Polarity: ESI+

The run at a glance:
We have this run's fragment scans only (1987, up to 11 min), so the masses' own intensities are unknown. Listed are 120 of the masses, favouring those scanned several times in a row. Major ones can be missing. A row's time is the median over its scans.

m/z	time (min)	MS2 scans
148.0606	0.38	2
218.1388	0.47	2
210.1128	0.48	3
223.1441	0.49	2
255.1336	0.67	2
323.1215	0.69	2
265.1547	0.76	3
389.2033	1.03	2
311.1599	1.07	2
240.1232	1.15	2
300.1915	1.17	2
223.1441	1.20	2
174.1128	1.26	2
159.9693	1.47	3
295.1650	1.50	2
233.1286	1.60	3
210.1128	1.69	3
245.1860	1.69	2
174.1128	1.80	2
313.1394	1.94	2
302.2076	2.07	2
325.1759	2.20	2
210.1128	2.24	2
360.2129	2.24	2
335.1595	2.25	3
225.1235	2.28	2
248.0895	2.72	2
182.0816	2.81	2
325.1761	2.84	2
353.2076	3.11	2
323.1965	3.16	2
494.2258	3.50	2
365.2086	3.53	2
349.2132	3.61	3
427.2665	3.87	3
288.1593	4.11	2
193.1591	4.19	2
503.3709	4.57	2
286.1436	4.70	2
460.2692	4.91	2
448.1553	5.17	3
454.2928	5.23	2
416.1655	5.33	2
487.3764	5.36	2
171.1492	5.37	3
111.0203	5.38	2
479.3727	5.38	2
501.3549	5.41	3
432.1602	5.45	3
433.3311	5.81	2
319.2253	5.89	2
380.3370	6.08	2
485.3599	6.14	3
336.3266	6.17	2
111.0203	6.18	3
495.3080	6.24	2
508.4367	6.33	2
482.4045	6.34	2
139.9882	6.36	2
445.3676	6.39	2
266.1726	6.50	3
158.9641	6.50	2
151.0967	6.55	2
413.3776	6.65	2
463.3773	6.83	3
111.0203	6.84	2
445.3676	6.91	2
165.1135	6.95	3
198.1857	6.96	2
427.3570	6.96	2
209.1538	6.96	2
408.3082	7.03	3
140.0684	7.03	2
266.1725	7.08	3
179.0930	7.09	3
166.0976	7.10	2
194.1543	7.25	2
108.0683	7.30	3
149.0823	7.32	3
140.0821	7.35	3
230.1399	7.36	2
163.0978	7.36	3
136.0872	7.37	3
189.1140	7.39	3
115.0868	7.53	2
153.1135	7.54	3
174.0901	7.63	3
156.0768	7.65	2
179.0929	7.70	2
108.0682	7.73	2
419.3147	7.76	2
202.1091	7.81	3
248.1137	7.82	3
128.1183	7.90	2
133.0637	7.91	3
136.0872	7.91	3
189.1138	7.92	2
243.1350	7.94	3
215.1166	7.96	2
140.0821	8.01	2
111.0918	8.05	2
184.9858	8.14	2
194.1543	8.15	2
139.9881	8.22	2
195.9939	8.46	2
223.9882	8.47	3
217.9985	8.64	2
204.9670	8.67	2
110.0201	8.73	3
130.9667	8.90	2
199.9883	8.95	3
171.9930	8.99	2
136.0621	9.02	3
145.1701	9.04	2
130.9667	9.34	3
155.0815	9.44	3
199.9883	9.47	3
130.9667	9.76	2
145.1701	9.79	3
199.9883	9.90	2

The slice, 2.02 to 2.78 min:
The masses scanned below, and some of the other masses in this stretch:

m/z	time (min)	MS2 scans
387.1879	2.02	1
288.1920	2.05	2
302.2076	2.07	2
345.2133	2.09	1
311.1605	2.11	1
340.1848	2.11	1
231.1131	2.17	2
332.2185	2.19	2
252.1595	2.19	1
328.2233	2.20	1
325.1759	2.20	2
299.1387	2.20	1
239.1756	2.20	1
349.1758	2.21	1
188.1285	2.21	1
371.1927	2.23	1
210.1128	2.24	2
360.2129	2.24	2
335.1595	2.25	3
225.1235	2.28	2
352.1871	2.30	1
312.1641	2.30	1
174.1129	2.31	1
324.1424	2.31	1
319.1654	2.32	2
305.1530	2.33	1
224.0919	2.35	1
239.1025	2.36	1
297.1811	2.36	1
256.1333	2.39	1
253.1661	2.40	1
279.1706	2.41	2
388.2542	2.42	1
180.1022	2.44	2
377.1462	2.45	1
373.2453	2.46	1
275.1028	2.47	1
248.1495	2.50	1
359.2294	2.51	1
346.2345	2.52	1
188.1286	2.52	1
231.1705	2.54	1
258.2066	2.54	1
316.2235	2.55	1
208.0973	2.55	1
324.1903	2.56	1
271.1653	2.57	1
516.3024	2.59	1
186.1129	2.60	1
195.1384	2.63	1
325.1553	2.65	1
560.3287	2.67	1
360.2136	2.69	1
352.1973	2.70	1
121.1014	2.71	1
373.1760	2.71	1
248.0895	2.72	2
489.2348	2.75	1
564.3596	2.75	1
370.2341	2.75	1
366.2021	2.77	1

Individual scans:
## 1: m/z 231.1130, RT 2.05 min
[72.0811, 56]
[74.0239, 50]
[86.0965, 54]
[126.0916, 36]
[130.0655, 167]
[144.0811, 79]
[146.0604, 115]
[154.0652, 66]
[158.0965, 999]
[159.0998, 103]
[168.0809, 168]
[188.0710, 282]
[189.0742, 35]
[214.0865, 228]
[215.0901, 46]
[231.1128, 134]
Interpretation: [M+H]+, C13H14N2O2, CC1NC(C(=O)O)Cc2c1[nH]c1ccccc21, Tetrahydroharman-3-carboxylic acid [level 2]. (Harmala alkaloids).
Peaks:
  74.0239 = C2H4NO2+
  130.0655 = C9H8N+ indolylmethyl (quinolinium)
  144.0811 = C10H10N+ (loss of C3H5NO2)
  146.0604 = C9H8NO+ (loss of C4H7NO)
  154.0652 = C11H8N+ (loss of C2H7NO2)
  158.0965 = C11H12N+ (loss of C2H3NO2)
  168.0809 = C12H10N+ (loss of CH5NO2)
  188.0710 = C11H10NO2+ (loss of C2H5N)
  214.0865 = C13H12NO2+ (loss of NH3)
  231.1128 = C13H15N2O2+ (precursor)

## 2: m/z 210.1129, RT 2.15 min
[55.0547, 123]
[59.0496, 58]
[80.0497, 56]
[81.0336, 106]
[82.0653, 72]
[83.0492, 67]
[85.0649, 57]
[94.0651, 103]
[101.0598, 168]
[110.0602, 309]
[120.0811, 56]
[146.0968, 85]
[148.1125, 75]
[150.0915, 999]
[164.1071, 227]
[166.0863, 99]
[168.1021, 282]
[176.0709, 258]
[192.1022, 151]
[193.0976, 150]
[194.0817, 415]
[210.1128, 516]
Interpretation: The ion is C11H16NO3+. (p = 0.97).
Peaks:
  55.0547 = C4H7+
  59.0496 = C3H7O+
  80.0497 = C5H6N+
  81.0336 = C5H5O+
  82.0653 = C5H8N+
  83.0492 = C5H7O+
  85.0649 = C5H9O+
  94.0651 = C6H8N+
  101.0598 = C5H9O2+
  110.0602 = C6H8NO+
  120.0811 = C8H10N+ (loss of C3H6O3)
  146.0968 = C10H12N+ (loss of CH2O2 + H2O)
  148.1125 = C10H14N+ (loss of CH2O3)
  150.0915 = C9H12NO+ (loss of C2H4O2)
  164.1071 = C10H14NO+ (loss of CH2O2)
  166.0863 = C9H12NO2+ (loss of C2H4O)
  168.1021 = C9H14NO2+ (loss of C2H2O)
  176.0709 = C10H10NO2+
  192.1022 = C11H14NO2+ (loss of H2O)
  194.0817 = C10H12NO3+ (loss of CH4)
  210.1128 = C11H16NO3+ (precursor)

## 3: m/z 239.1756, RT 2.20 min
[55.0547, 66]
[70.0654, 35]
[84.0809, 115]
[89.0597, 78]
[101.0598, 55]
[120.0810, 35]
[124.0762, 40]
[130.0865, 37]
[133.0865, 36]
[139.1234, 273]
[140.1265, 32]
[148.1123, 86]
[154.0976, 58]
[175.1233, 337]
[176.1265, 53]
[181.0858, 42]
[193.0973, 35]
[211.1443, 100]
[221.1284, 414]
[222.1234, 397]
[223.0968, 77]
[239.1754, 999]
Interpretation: Ion formula probably C13H23N2O2+. This ion alone may not settle the call. (p = 0.61).
Peaks:
  55.0547 = C4H7+
  70.0654 = C4H8N+
  84.0809 = C5H10N+
  101.0598 = C5H9O2+
  120.0810 = C8H10N+
  124.0762 = C7H10NO+
  130.0865 = C6H12NO2+
  139.1234 = C8H15N2+
  148.1123 = C10H14N+ (loss of C3H9NO2)
  175.1233 = C11H15N2+
  211.1443 = C11H19N2O2+ (loss of C2H4)
  239.1754 = C13H23N2O2+ (precursor)

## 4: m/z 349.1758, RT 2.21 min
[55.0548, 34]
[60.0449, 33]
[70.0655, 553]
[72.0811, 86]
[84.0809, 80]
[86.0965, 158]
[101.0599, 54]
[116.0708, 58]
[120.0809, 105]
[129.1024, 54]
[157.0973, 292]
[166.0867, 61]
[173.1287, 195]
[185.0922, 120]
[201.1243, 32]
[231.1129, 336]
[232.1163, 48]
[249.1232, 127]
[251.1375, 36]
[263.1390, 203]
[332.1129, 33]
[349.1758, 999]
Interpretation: Ion formula probably C18H25N2O5+. (p = 0.81).
Peaks:
  55.0548 = C4H7+
  60.0449 = C2H6NO+
  70.0655 = C4H8N+
  72.0811 = C4H10N+
  84.0809 = C5H10N+
  86.0965 = C5H12N+
  101.0599 = C5H9O2+
  116.0708 = C5H10NO2+
  120.0809 = C8H10N+
  129.1024 = C6H13N2O+
  157.0973 = C7H13N2O2+
  166.0867 = C9H12NO2+
  173.1287 = C8H17N2O2+
  185.0922 = C8H13N2O3+
  201.1243 = C9H17N2O3+
  231.1129 = C13H15N2O2+
  249.1232 = C13H17N2O3+
  263.1390 = C14H19N2O3+ (loss of C4H6O2)
  349.1758 = C18H25N2O5+ (precursor)

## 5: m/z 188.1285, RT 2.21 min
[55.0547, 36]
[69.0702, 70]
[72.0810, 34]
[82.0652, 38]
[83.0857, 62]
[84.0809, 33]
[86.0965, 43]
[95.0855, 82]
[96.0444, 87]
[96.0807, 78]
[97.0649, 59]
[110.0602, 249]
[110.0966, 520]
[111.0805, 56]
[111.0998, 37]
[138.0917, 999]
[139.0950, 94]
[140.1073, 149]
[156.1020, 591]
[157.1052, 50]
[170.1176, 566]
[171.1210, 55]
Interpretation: Likely formula C9H17NO3 ([M+H]+, ion C9H18NO3+). (p = 0.99).
Peaks:
  69.0702 = C5H9+
  83.0857 = C6H11+
  86.0965 = C5H12N+
  95.0855 = C7H11+ (loss of C2H7NO3)
  96.0444 = C5H6NO+
  96.0807 = C6H10N+ (loss of C3H8O3)
  97.0649 = C6H9O+ (loss of C3H9NO2)
  110.0602 = C6H8NO+
  110.0966 = C7H12N+ (loss of C2H6O3)
  111.0805 = C7H11O+ (loss of C2H7NO2)
  138.0917 = C8H12NO+
  140.1073 = C8H14NO+ (loss of CH4O2)
  156.1020 = C8H14NO2+ (loss of CH4O)
  170.1176 = C9H16NO2+ (loss of H2O)

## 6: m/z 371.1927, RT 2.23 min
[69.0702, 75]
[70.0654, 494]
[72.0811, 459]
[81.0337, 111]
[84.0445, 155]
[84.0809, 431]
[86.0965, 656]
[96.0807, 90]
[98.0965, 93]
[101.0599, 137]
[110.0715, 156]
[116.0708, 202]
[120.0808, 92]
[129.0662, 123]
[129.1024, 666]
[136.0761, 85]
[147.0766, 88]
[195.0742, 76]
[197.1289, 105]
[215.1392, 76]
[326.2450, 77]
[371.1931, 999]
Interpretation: Candidate ion formulas, none certain: C16H27N4O6+, score 0.49. Fragments with one fitting formula: 147.0766 C5H11N2O3+, 136.0761 C8H10NO+, 129.1024 C6H13N2O+, 129.0662 C5H9N2O2+, 120.0808 C8H10N+, 116.0708 C5H10NO2+, 110.0715 C5H8N3+, 101.0599 C5H9O2+, 98.0965 C6H12N+, 96.0807 C6H10N+, 86.0965 C5H12N+, 84.0809 C5H10N+, 84.0445 C4H6NO+, 81.0337 C5H5O+, 72.0811 C4H10N+, 70.0654 C4H8N+, 69.0702 C5H9+.

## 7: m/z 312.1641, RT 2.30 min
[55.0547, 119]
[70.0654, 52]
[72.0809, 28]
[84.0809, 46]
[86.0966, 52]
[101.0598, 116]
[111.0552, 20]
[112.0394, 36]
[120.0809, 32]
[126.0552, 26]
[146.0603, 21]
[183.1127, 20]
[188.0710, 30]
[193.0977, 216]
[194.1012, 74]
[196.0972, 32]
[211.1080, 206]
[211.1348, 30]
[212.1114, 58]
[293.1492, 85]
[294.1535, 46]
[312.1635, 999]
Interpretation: Losses from the precursor: H2O to 294.1535. Fragments with one fitting formula: 126.0552 C6H8NO2+, 120.0809 C8H10N+, 112.0394 C5H6NO2+, 111.0552 C5H7N2O+, 101.0598 C5H9O2+, 86.0966 C5H12N+, 84.0809 C5H10N+, 72.0809 C4H10N+, 70.0654 C4H8N+, 55.0547 C4H7+.

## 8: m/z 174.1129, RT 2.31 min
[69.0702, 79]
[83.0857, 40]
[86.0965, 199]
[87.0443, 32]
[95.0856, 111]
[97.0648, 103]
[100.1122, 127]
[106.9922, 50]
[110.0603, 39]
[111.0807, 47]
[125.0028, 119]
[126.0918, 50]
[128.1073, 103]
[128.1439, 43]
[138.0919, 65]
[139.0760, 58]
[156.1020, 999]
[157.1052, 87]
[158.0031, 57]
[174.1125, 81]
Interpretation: Likely formula C8H15NO3 ([M+H]+, ion C8H16NO3+). (p = 0.94).
Candidates for C8H15NO3 [M+H]+, with the chance of each:
  N-acetyl-l-leucine, CC(=O)NC(CC(C)C)C(=O)O 8%
  acetyl (2S,3S)-2-amino-3-methylpentanoate, CCC(C)C(N)C(=O)OC(C)=O 4%
  N-Acetyl-allo-isoleucine, CCC(C)C(NC(C)=O)C(=O)O 4%
  N-acetyl-d-norleucine, CCCCC(NC(C)=O)C(=O)O 3%
  none of these 81%
Peaks:
  69.0702 = C5H9+
  83.0857 = C6H11+ (loss of C2H5NO3)
  86.0965 = C5H12N+ (loss of C3H4O3)
  95.0856 = C7H11+ (loss of CH5NO3)
  97.0648 = C6H9O+ (loss of C2H7NO2)
  100.1122 = C6H14N+ (loss of C2H2O3)
  111.0807 = C7H11O+ (loss of CH5NO2)
  126.0918 = C7H12NO+ (loss of CH4O2)
  128.1073 = C7H14NO+ (loss of CH2O2)
  138.0919 = C8H12NO+ (loss of 2 H2O)
  139.0760 = C8H11O2+ (loss of H2O + NH3)
  156.1020 = C8H14NO2+ (loss of H2O)
  174.1125 = C8H16NO3+ (precursor)

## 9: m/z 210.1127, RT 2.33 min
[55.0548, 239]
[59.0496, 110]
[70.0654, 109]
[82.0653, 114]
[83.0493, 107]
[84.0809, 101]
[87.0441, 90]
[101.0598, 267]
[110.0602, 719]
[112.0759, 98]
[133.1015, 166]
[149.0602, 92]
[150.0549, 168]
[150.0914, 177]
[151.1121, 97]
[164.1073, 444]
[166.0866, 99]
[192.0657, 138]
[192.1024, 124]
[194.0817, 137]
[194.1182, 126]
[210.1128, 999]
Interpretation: The ion is C11H16NO3+. (p = 0.99).
Peaks:
  55.0548 = C4H7+
  59.0496 = C3H7O+
  70.0654 = C4H8N+
  82.0653 = C5H8N+
  83.0493 = C5H7O+
  84.0809 = C5H10N+
  87.0441 = C4H7O2+
  101.0598 = C5H9O2+
  110.0602 = C6H8NO+
  112.0759 = C6H10NO+ (loss of C5H6O2)
  133.1015 = C10H13+ (loss of CH3NO3)
  149.0602 = C9H9O2+ (loss of C2H7NO)
  150.0549 = C8H8NO2+ (loss of C3H8O)
  150.0914 = C9H12NO+ (loss of C2H4O2)
  151.1121 = C10H15O+ (loss of CHNO2)
  164.1073 = C10H14NO+ (loss of CH2O2)
  166.0866 = C9H12NO2+ (loss of C2H4O)
  192.1024 = C11H14NO2+ (loss of H2O)
  194.0817 = C10H12NO3+ (loss of CH4)
  210.1128 = C11H16NO3+ (precursor)

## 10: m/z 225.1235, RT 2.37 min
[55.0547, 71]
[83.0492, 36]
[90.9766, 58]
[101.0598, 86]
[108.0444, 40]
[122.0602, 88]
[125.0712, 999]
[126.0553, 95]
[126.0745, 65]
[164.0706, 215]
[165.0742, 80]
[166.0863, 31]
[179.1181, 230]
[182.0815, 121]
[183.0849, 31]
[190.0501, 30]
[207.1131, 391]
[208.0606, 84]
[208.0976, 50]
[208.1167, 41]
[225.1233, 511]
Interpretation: Likely formula C11H16N2O3 ([M+H]+, ion C11H17N2O3+). (p = 0.92).
Peaks:
  55.0547 = C4H7+
  101.0598 = C5H9O2+
  122.0602 = C7H8NO+
  125.0712 = C6H9N2O+
  126.0553 = C6H8NO2+ (loss of C5H9NO)
  164.0706 = C9H10NO2+ (loss of C2H7NO)
  179.1181 = C10H15N2O+ (loss of CH2O2)
  182.0815 = C9H12NO3+ (loss of C2H5N)
  207.1131 = C11H15N2O2+ (loss of H2O)
  208.0976 = C11H14NO3+ (loss of NH3)
  225.1233 = C11H17N2O3+ (precursor)

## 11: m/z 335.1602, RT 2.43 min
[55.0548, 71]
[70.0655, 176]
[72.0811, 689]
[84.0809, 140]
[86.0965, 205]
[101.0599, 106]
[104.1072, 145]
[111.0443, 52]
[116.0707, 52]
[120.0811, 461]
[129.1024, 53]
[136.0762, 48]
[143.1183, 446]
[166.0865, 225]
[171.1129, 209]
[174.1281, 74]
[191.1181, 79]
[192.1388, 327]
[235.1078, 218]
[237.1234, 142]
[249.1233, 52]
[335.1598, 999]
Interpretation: Likely formula C17H22N2O5 ([M+H]+, ion C17H23N2O5+). (p = 0.79). Likely class: Carboxylic acids and derivatives.
Peaks:
  55.0548 = C4H7+
  70.0655 = C4H8N+
  72.0811 = C4H10N+
  84.0809 = C5H10N+
  86.0965 = C5H12N+
  101.0599 = C5H9O2+
  104.1072 = C5H14NO+
  111.0443 = C6H7O2+
  116.0707 = C5H10NO2+
  120.0811 = C8H10N+
  129.1024 = C6H13N2O+
  136.0762 = C8H10NO+
  143.1183 = C7H15N2O+
  166.0865 = C9H12NO2+
  171.1129 = C8H15N2O2+
  174.1281 = C12H16N+
  191.1181 = C11H15N2O+
  192.1388 = C12H18NO+
  235.1078 = C12H15N2O3+
  237.1234 = C12H17N2O3+ (loss of C5H6O2)
  249.1233 = C13H17N2O3+ (loss of C4H6O2)
  335.1598 = C17H23N2O5+ (precursor)

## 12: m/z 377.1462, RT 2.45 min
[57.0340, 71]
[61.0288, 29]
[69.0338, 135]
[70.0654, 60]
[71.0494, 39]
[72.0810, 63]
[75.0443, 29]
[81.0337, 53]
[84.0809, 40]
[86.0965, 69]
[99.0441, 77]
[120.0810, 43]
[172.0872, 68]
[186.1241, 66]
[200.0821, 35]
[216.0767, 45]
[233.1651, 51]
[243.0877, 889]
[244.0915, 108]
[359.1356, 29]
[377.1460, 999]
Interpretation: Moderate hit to Riboflavin, Cc1cc2nc3c(O)nc(=O)nc-3n(CC(O)C(O)C(O)CO)c2cc1C; C17H20N4O6 as [M+H]+. The formula is firmer than the structure. Belongs to Organoheterocyclic compounds / Pteridines and derivatives.
Peaks:
  57.0340 = C3H5O+
  61.0288 = C2H5O2+
  69.0338 = C4H5O+
  71.0494 = C4H7O+
  75.0443 = C3H7O2+
  81.0337 = C5H5O+
  99.0441 = C5H7O2+
  172.0872 = C10H10N3+
  200.0821 = C11H10N3O+
  216.0767 = C11H10N3O2+
  243.0877 = C12H11N4O2+
  359.1356 = C17H19N4O5+ (loss of H2O)
  377.1460 = C17H21N4O6+ (precursor)

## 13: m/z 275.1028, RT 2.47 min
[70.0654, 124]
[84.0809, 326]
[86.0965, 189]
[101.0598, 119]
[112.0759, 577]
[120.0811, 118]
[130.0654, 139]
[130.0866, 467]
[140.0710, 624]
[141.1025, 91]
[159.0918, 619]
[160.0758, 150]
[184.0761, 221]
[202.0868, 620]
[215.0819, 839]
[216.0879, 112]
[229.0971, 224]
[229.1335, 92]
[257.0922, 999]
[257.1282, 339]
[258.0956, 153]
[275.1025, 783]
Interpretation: Likely formula C14H14N2O4 ([M+H]+, ion C14H15N2O4+). (p = 0.93).
Candidates for C14H14N2O4 [M+H]+, with the chance of each:
  O=C(O)CC1NC(C(=O)O)Cc2c1[nH]c1ccccc21 (in silico) 10%
  CC1(C(=O)O)NC(C(=O)O)Cc2c1[nH]c1ccccc21 8%
  none of these 82%
Peaks:
  70.0654 = C4H8N+
  84.0809 = C5H10N+
  101.0598 = C5H9O2+
  112.0759 = C6H10NO+
  120.0811 = C8H10N+
  130.0654 = C9H8N+
  140.0710 = C7H10NO2+
  159.0918 = C10H11N2+
  160.0758 = C10H10NO+
  184.0761 = C12H10NO+ (loss of C2H5NO3)
  202.0868 = C12H12NO2+ (loss of C2H3NO2)
  215.0819 = C12H11N2O2+ (loss of C2H4O2)
  229.0971 = C13H13N2O2+ (loss of CH2O2)
  257.0922 = C14H13N2O3+ (loss of H2O)
  275.1025 = C14H15N2O4+ (precursor)

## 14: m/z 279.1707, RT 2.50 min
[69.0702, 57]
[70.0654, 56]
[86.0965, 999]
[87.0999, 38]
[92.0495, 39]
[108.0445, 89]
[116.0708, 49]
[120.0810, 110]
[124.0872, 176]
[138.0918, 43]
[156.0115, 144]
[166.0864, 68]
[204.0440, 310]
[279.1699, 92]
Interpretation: Likely formula C15H22N2O3 ([M+H]+, ion C15H23N2O3+). (p = 0.96). Likely class: Carboxylic acids and derivatives.
Candidates for C15H22N2O3 [M+H]+, with the chance of each:
  H-Ile-Phe, CCC(C)C(N)C(=O)NC(Cc1ccccc1)C(=O)O 16%
  H-Leu-Phe-OH, CC(C)CC(N)C(=O)NC(Cc1ccccc1)C(=O)O 12%
  none of these 72%
Peaks:
  69.0702 = C5H9+
  70.0654 = C4H8N+
  86.0965 = C5H12N+
  108.0445 = C6H6NO+
  116.0708 = C5H10NO2+
  120.0810 = C8H10N+
  138.0918 = C8H12NO+
  166.0864 = C9H12NO2+
  279.1699 = C15H23N2O3+ (precursor)

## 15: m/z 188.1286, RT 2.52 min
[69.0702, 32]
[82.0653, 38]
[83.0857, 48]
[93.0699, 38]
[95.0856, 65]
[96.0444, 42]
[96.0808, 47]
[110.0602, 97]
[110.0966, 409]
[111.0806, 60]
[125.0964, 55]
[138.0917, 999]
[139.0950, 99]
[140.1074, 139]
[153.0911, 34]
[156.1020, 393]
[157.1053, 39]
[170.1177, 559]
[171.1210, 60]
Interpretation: Likely formula C9H17NO3 ([M+H]+, ion C9H18NO3+). (p = 0.99).
Peaks:
  83.0857 = C6H11+
  95.0856 = C7H11+ (loss of C2H7NO3)
  96.0444 = C5H6NO+
  96.0808 = C6H10N+ (loss of C3H8O3)
  110.0602 = C6H8NO+
  110.0966 = C7H12N+ (loss of C2H6O3)
  111.0806 = C7H11O+ (loss of C2H7NO2)
  125.0964 = C8H13O+ (loss of CH5NO2)
  138.0917 = C8H12NO+
  140.1074 = C8H14NO+ (loss of CH4O2)
  156.1020 = C8H14NO2+ (loss of CH4O)
  170.1177 = C9H16NO2+ (loss of H2O)

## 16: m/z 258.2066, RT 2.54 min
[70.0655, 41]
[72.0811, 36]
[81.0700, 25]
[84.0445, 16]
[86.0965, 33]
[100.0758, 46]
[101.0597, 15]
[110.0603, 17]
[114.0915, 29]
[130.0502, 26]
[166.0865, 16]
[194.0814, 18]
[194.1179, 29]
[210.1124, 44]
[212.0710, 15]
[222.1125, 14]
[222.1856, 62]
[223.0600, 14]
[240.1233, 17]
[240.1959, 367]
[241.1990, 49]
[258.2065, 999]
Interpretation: Ion formula probably C14H28NO3+. (p = 0.83).
Peaks:
  70.0655 = C4H8N+
  72.0811 = C4H10N+
  81.0700 = C6H9+
  84.0445 = C4H6NO+
  86.0965 = C5H12N+
  100.0758 = C5H10NO+
  101.0597 = C5H9O2+
  110.0603 = C6H8NO+
  114.0915 = C6H12NO+
  130.0502 = C5H8NO3+
  222.1856 = C14H24NO+ (loss of 2 H2O)
  240.1959 = C14H26NO2+ (loss of H2O)
  258.2065 = C14H28NO3+ (precursor)

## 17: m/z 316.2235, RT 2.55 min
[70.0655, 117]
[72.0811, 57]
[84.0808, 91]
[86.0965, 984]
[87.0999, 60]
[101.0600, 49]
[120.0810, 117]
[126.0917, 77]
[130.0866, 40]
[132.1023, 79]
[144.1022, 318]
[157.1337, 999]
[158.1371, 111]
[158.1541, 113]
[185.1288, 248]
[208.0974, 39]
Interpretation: Likely formula C15H29N3O4 ([M+H]+, ion C15H30N3O4+). (p = 0.96).
Candidates for C15H29N3O4 [M+H]+, with the chance of each:
  Ala-Ile-Ile, CCC(C)C(NC(=O)C(NC(=O)C(C)N)C(C)CC)C(=O)O 8%
  Ala-Ile-Leu, CCC(C)C(NC(=O)C(C)N)C(=O)NC(CC(C)C)C(=O)O 6%
  Ala-Leu-Ile, CCC(C)C(NC(=O)C(CC(C)C)NC(=O)C(C)N)C(=O)O 5%
  Ala-Leu-Leu, CC(C)CC(NC(=O)C(CC(C)C)NC(=O)C(C)N)C(=O)O 3%
  none of these 78%
Peaks:
  70.0655 = C4H8N+
  72.0811 = C4H10N+
  84.0808 = C5H10N+
  86.0965 = C5H12N+
  101.0600 = C5H9O2+
  120.0810 = C8H10N+
  126.0917 = C7H12NO+
  132.1023 = C6H14NO2+
  144.1022 = C7H14NO2+
  157.1337 = C8H17N2O+
  158.1541 = C9H20NO+
  185.1288 = C9H17N2O2+

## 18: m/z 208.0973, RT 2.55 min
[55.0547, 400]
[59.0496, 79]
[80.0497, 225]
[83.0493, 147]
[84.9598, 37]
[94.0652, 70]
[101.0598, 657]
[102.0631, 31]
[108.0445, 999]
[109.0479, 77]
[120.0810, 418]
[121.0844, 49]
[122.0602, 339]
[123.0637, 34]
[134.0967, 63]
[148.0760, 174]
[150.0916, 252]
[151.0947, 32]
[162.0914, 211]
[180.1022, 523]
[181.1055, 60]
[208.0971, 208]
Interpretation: The ion is C11H14NO3+. (p = 0.99).
Peaks:
  55.0547 = C4H7+
  59.0496 = C3H7O+
  80.0497 = C5H6N+
  83.0493 = C5H7O+
  94.0652 = C6H8N+
  101.0598 = C5H9O2+
  108.0445 = C6H6NO+
  120.0810 = C8H10N+ (loss of C3H4O3)
  122.0602 = C7H8NO+ (loss of C4H6O2)
  134.0967 = C9H12N+ (loss of C2H2O3)
  148.0760 = C9H10NO+ (loss of C2H4O2)
  150.0916 = C9H12NO+ (loss of C2H2O2)
  162.0914 = C10H12NO+ (loss of CH2O2)
  180.1022 = C10H14NO2+ (loss of CO)
  208.0971 = C11H14NO3+ (precursor)

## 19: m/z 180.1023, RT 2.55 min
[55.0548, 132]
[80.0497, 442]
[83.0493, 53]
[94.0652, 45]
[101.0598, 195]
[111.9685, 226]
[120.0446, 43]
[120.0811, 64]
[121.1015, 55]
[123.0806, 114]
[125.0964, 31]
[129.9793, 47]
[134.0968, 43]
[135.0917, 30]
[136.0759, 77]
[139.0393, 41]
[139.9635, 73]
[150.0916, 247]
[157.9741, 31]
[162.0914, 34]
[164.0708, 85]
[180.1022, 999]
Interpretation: The ion is C10H14NO2+. (p = 0.99).
Peaks:
  55.0548 = C4H7+
  80.0497 = C5H6N+
  83.0493 = C5H7O+ (loss of C5H7NO)
  94.0652 = C6H8N+ (loss of C4H6O2)
  101.0598 = C5H9O2+ (loss of C5H5N)
  120.0446 = C7H6NO+ (loss of C3H8O)
  120.0811 = C8H10N+ (loss of C2H4O2)
  121.1015 = C9H13+ (loss of CHNO2)
  123.0806 = C8H11O+ (loss of C2H3NO)
  125.0964 = C8H13O+ (loss of C2HNO)
  134.0968 = C9H12N+ (loss of CH2O2)
  136.0759 = C8H10NO+ (loss of C2H4O)
  150.0916 = C9H12NO+ (loss of CH2O)
  162.0914 = C10H12NO+ (loss of H2O)
  164.0708 = C9H10NO2+ (loss of CH4)
  180.1022 = C10H14NO2+ (precursor)

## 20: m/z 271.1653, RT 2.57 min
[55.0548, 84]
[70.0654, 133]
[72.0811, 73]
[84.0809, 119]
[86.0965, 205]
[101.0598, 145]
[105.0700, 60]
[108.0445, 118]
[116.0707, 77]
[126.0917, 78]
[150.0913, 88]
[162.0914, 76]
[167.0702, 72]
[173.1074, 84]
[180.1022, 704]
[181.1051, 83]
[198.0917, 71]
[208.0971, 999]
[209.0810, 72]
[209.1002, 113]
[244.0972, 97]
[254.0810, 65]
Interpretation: Ion formula probably C13H23N2O4+. (p = 0.51).
Peaks:
  55.0548 = C4H7+
  70.0654 = C4H8N+
  72.0811 = C4H10N+
  84.0809 = C5H10N+
  86.0965 = C5H12N+
  101.0598 = C5H9O2+
  105.0700 = C8H9+
  108.0445 = C6H6NO+
  116.0707 = C5H10NO2+
  126.0917 = C7H12NO+
  150.0913 = C9H12NO+
  162.0914 = C10H12NO+
  167.0702 = C9H11O3+
  173.1074 = C11H13N2+
  180.1022 = C10H14NO2+ (loss of C3H9NO2)
  208.0971 = C11H14NO3+

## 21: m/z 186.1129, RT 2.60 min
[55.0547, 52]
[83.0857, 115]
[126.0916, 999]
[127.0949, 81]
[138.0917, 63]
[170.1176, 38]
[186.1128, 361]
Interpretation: The ion is C9H16NO3+. (p = 0.99).
Peaks:
  55.0547 = C4H7+
  83.0857 = C6H11+
  126.0916 = C7H12NO+ (loss of C2H4O2)
  138.0917 = C8H12NO+ (loss of CH4O2)
  186.1128 = C9H16NO3+ (precursor)

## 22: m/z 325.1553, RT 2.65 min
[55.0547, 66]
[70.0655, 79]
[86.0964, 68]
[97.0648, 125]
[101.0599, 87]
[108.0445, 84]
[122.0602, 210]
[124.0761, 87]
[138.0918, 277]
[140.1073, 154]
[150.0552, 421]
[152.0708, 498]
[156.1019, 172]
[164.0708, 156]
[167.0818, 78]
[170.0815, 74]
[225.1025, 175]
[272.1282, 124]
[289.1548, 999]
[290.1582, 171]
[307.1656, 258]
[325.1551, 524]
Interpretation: Candidate ion formulas, none certain: C19H21N2O3+, score 0.20. Fragments with one fitting formula: 167.0818 C8H11N2O2+, 156.1019 C8H14NO2+, 152.0708 C8H10NO2+, 140.1073 C8H14NO+, 138.0918 C8H12NO+, 124.0761 C7H10NO+, 122.0602 C7H8NO+, 108.0445 C6H6NO+, 101.0599 C5H9O2+, 97.0648 C6H9O+, 86.0964 C5H12N+, 70.0655 C4H8N+, 55.0547 C4H7+.

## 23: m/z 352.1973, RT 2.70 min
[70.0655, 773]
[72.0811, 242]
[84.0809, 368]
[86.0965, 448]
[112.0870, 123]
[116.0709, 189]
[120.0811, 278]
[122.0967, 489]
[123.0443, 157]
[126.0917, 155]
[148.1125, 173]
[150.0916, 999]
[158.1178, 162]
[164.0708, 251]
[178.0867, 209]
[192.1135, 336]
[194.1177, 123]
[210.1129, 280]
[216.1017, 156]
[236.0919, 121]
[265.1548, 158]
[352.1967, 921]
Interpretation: Candidate ion formulas, none certain: C15H30NO8+, score 0.12. Fragments with one fitting formula: 158.1178 C8H16NO2+, 150.0916 C9H12NO+, 148.1125 C10H14N+, 126.0917 C7H12NO+, 123.0443 C7H7O2+, 122.0967 C8H12N+, 120.0811 C8H10N+, 116.0709 C5H10NO2+, 112.0870 C5H10N3+, 86.0965 C5H12N+, 84.0809 C5H10N+, 72.0811 C4H10N+, 70.0655 C4H8N+.

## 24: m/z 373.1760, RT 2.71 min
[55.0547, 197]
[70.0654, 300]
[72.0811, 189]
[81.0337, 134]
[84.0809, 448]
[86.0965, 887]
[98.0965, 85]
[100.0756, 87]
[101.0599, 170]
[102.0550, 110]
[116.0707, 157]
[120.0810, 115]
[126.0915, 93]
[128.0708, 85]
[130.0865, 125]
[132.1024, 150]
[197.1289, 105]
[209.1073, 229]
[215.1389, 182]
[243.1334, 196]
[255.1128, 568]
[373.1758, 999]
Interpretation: Candidate ion formulas, none certain: C20H25N2O5+, score 0.81. The first would be C20H24N2O5 as [M+H]+. If C20H25N2O5+: fragment formulas: 255.1128 C15H15N2O2+, 243.1334 C11H19N2O4+, 215.1389 C10H19N2O3+, 209.1073 C14H13N2+, 197.1289 C10H17N2O2+, 132.1024 C6H14NO2+, 130.0865 C6H12NO2+, 128.0708 C6H10NO2+, 126.0915 C7H12NO+, 120.0810 C8H10N+, 116.0707 C5H10NO2+, 102.0550 C4H8NO2+, 101.0599 C5H9O2+, 100.0756 C5H10NO+, 98.0965 C6H12N+, 86.0965 C5H12N+, 84.0809 C5H10N+, 81.0337 C5H5O+, 72.0811 C4H10N+, 70.0654 C4H8N+, 55.0547 C4H7+.

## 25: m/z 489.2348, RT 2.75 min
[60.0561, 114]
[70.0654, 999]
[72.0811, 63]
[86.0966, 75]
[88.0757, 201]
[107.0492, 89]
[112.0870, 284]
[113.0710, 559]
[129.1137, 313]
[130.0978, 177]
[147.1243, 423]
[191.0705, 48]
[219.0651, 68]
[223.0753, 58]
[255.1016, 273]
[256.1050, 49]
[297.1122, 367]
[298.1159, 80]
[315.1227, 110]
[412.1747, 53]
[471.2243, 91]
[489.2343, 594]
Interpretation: Likely formula C24H32N4O7 ([M+H]+, ion C24H33N4O7+). (p = 0.87).
Peaks:
  70.0654 = C4H8N+
  72.0811 = C4H10N+
  86.0966 = C5H12N+
  88.0757 = C4H10NO+
  107.0492 = C7H7O+
  112.0870 = C5H10N3+
  113.0710 = C5H9N2O+
  129.1137 = C5H13N4+
  130.0978 = C5H12N3O+
  147.1243 = C5H15N4O+
  191.0705 = C11H11O3+
  219.0651 = C12H11O4+
  223.0753 = C15H11O2+
  255.1016 = C16H15O3+
  297.1122 = C18H17O4+
  315.1227 = C18H19O5+
  471.2243 = C24H31N4O6+ (loss of H2O)
  489.2343 = C24H33N4O7+ (precursor)

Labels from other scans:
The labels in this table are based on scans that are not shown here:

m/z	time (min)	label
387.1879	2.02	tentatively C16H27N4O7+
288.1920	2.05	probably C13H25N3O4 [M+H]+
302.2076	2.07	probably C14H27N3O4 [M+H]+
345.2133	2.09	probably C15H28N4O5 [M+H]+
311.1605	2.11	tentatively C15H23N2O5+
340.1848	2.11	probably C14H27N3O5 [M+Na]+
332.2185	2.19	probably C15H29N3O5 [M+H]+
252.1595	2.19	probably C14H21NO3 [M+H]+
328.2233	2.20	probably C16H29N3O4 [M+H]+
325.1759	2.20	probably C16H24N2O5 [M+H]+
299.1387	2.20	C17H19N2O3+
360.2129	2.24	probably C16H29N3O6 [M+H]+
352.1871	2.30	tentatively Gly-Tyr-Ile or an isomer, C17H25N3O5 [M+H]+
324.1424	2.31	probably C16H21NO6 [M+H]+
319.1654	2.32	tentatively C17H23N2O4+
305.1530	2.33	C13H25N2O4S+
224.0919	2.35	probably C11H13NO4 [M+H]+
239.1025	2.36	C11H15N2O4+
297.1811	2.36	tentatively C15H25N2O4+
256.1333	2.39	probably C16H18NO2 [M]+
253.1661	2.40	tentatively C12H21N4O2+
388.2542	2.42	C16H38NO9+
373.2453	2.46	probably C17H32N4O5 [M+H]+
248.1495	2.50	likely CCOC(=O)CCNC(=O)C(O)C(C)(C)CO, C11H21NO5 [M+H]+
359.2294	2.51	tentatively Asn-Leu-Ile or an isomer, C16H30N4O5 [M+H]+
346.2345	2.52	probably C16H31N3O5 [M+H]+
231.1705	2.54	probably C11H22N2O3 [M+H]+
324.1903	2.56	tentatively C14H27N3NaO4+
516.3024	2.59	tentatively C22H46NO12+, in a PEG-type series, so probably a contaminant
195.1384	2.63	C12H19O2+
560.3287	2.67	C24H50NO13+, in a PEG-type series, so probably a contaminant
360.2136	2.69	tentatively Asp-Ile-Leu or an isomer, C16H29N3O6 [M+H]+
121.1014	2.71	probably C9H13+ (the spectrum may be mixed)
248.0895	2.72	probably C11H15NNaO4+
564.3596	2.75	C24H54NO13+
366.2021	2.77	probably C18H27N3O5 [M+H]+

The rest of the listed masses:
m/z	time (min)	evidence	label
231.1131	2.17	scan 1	putatively Tetrahydroharman-3-carboxylic acid, C13H14N2O2 [M+H]+
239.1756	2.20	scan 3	tentatively C13H23N2O2+
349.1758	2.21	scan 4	tentatively C18H25N2O5+
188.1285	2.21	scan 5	probably C9H17NO3 [M+H]+
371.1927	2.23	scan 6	unassigned
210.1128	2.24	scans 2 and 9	C11H16NO3+
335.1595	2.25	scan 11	probably C17H22N2O5 [M+H]+
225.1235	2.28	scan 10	probably C11H16N2O3 [M+H]+
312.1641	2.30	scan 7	unassigned
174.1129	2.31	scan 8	probably C8H15NO3 [M+H]+
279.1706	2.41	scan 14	probably C15H22N2O3 [M+H]+
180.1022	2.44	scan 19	C10H14NO2+
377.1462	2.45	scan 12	tentatively Riboflavin or an isomer, C17H20N4O6 [M+H]+
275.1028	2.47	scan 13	probably C14H14N2O4 [M+H]+
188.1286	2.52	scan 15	probably C9H17NO3 [M+H]+
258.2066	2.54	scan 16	tentatively C14H28NO3+
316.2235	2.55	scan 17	probably C15H29N3O4 [M+H]+
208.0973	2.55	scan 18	C11H14NO3+
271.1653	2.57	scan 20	tentatively C13H23N2O4+
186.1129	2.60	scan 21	C9H16NO3+
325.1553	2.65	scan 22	unassigned
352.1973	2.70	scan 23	unassigned
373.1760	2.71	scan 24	unassigned
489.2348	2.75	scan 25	probably C24H32N4O7 [M+H]+
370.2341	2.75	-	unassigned